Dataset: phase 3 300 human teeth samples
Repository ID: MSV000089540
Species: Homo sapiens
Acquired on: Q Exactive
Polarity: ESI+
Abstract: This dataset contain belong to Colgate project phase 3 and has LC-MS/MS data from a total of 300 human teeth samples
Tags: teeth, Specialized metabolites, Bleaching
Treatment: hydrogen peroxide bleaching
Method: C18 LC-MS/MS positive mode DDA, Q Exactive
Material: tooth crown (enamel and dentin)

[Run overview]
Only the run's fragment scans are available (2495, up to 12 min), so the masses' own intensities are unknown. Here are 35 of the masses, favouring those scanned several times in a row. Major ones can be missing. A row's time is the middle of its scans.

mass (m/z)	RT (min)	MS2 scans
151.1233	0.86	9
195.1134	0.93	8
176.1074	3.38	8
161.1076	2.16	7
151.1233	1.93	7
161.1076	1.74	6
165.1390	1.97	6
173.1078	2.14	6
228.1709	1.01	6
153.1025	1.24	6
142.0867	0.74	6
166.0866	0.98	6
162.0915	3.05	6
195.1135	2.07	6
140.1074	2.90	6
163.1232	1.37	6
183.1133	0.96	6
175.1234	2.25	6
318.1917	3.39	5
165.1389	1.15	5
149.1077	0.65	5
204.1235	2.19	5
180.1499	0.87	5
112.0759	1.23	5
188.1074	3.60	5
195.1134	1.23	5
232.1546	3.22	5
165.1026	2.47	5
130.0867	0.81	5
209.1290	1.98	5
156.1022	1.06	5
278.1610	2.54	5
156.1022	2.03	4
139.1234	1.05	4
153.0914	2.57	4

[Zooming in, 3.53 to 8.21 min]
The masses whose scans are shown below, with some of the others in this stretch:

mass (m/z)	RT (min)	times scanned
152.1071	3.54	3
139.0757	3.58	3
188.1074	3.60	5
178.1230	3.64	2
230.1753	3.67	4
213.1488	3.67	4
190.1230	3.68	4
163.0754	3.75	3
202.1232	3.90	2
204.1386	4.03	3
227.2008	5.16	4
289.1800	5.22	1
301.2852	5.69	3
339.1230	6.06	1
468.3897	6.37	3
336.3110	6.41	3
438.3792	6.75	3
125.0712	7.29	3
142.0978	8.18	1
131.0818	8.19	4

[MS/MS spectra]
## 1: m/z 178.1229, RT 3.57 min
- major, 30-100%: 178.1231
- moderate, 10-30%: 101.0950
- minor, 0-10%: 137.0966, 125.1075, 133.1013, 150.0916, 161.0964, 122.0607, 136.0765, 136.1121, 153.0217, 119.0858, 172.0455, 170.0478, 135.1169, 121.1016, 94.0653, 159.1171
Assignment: Best ion formula, uncertain: C11H16NO+.
Fragment ions: 178.1231 = C11H16NO+ (precursor) | 161.0964 = C11H13O+ loss of NH3 | 150.0916 = C9H12NO+ loss of C2H4 | 137.0966 = C9H13O+ loss of C2H3N | 136.1121 = C9H14N+ loss of C2H2O | 136.0765 = C8H10NO+ loss of C3H6 | 135.1169 = C10H15+ loss of HNCO | 133.1013 = C10H13+ loss of CH3NO | 122.0607 = C7H8NO+ loss of C4H8 | 121.1016 = C9H13+ loss of C2H3NO | 119.0858 = C9H11+ loss of C2H5NO | 94.0653 = C6H8N+ loss of C5H8O

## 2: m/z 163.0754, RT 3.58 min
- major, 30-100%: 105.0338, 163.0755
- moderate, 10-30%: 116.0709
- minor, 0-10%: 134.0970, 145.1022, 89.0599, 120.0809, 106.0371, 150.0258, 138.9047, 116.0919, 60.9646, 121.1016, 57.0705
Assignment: Ion C10H11O2+, likely [M+H]+ of C10H10O2; structure open. A better scan would help confirm this.
Chance of each structure for C10H10O2 [M+H]+: Allyl benzoate, C=CCOC(=O)c1ccccc1 (23%) | Benzoylacetone, CC(=O)CC(=O)c1ccccc1 (8%) | 1-(7-methoxycyclohepta-1,3,4,6-tetraen-1-yl)ethanone, COC1=CC=C=CC=C1C(C)=O (7%) | something else (62%)
Fragment ions: 163.0755 = C10H11O2+ (precursor) | 105.0338 = C7H5O+ loss of C3H6O

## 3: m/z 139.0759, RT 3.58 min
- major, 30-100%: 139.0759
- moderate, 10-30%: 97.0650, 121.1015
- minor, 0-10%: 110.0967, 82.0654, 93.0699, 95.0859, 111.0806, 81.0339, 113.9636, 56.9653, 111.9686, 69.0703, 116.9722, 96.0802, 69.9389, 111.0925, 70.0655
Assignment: Ion C8H11O2+, likely [M+H]+ of C8H10O2; structure open.
Chance of each structure for C8H10O2 [M+H]+: 3-Acetyl-2,5-dimethylfuran, CC(=O)c1cc(C)oc1C (7%) | Anisyl alcohol, COc1ccc(CO)cc1 (5%) | Creosol, COc1cc(C)ccc1O (3%) | something else (85%)
Fragment ions: 139.0759 = C8H11O2+ (precursor) | 111.0806 = C7H11O+ loss of CO | 97.0650 = C6H9O+ loss of C2H2O | 95.0859 = C7H11+ loss of CO2 | 93.0699 = C7H9+ loss of CH2O2 | 81.0339 = C5H5O+ loss of C3H6O | 69.0703 = C5H9+ loss of C3H2O2

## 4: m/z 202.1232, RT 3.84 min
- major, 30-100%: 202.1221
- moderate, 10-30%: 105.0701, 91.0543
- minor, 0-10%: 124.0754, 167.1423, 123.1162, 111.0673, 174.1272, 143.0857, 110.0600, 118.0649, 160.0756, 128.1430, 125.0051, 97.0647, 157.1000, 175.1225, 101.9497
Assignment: Composition C13H16NO+; not identified further.
Fragment ions: 202.1221 = C13H16NO+ (precursor) | 174.1272 = C12H16N+ loss of CO | 160.0756 = C10H10NO+ loss of C3H6 | 143.0857 = C11H11+ loss of C2H5NO | 124.0754 = C7H10NO+ loss of C6H6 | 118.0649 = C8H8N+ loss of C5H8O | 110.0600 = C6H8NO+ loss of C7H8 | 105.0701 = C8H9+ loss of C5H7NO | 97.0647 = C6H9O+ loss of C7H7N | 91.0543 = C7H7+ loss of C6H9NO

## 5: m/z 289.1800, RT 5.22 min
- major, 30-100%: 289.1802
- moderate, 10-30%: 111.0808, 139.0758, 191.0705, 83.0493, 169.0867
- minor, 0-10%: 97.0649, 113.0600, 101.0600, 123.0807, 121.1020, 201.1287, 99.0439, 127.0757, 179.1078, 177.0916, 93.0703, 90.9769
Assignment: Composition C18H25O3+; not identified further.
Fragment ions: 289.1802 = C18H25O3+ (precursor) | 201.1287 = C14H17O+ loss of C4H8O2 | 191.0705 = C11H11O3+ loss of C7H14 | 179.1078 = C11H15O2+ loss of C7H10O | 177.0916 = C11H13O2+ loss of C7H12O | 169.0867 = C9H13O3+ loss of C9H12 | 139.0758 = C8H11O2+ loss of C10H14O | 127.0757 = C7H11O2+ loss of C11H14O | 123.0807 = C8H11O+ loss of C10H14O2 | 121.1020 = C9H13+ loss of C9H12O3 | 113.0600 = C6H9O2+ loss of C12H16O | 111.0808 = C7H11O+ loss of C11H14O2 | 101.0600 = C5H9O2+ loss of C13H16O | 99.0439 = C5H7O2+ loss of C13H18O | 97.0649 = C6H9O+ loss of C12H16O2 | 93.0703 = C7H9+ loss of C11H16O3 | 83.0493 = C5H7O+

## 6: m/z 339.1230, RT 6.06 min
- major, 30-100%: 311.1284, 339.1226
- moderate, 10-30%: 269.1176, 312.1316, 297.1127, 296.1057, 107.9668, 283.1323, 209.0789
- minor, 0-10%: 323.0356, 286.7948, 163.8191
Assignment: Composition C20H19O5+; not identified further.
Fragment ions: 339.1226 = C20H19O5+ (precursor) | 311.1284 = C19H19O4+ loss of CO | 297.1127 = C18H17O4+ loss of C2H2O | 296.1057 = C18H16O4+• | 269.1176 = C17H17O3+ loss of C3H2O2

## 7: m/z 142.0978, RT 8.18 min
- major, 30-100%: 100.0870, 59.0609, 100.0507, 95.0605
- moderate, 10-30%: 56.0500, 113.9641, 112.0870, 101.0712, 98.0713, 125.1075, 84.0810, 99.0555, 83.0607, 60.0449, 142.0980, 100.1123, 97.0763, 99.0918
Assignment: Composition C6H12N3O+; not identified further.
Fragment ions: 142.0980 = C6H12N3O+ (precursor) | 112.0870 = C5H10N3+ loss of CH2O | 101.0712 = C4H9N2O+ loss of C2H3N | 100.0870 = C4H10N3+ loss of C2H2O | 100.0507 = C3H6N3O+ loss of C3H6 | 99.0918 = C5H11N2+ loss of HNCO | 99.0555 = C4H7N2O+ loss of C2H5N | 98.0713 = C4H8N3+ loss of C2H4O | 97.0763 = C5H9N2+ loss of CH3NO | 95.0605 = C5H7N2+ loss of CH5NO | 84.0810 = C5H10N+ loss of CH2N2O | 83.0607 = C4H7N2+ loss of C2H5NO | 60.0449 = C2H6NO+ loss of C4H6N2 | 59.0609 = C2H7N2+ loss of C4H5NO | 56.0500 = C3H6N+ loss of C3H6N2O

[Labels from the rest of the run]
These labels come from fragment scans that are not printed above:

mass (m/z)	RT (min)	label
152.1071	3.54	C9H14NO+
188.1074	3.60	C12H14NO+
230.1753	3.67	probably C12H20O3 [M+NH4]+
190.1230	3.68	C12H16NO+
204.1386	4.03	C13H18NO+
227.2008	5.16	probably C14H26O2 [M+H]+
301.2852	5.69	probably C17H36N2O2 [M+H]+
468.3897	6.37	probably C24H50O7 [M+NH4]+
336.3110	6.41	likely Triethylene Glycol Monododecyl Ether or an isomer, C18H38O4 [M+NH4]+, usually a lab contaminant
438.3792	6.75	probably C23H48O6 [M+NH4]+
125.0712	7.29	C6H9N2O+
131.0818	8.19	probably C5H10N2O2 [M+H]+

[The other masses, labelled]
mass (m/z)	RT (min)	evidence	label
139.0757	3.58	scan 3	probably C8H10O2 [M+H]+
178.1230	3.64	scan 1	tentatively C11H16NO+
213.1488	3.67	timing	probably [M+H]+ of the molecule that gives 230.1753 (C12H20O3)
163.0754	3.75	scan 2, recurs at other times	probably C10H10O2 [M+H]+ (perhaps background, or a peak's tail)
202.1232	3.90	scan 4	C13H16NO+
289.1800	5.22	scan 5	C18H25O3+
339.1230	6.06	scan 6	C20H19O5+
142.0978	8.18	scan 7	C6H12N3O+

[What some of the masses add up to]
- At 3.67 min, 2 masses probably come from one molecule, C12H20O3: 230.1753 [M+NH4]+ and 213.1488 [M+H]+.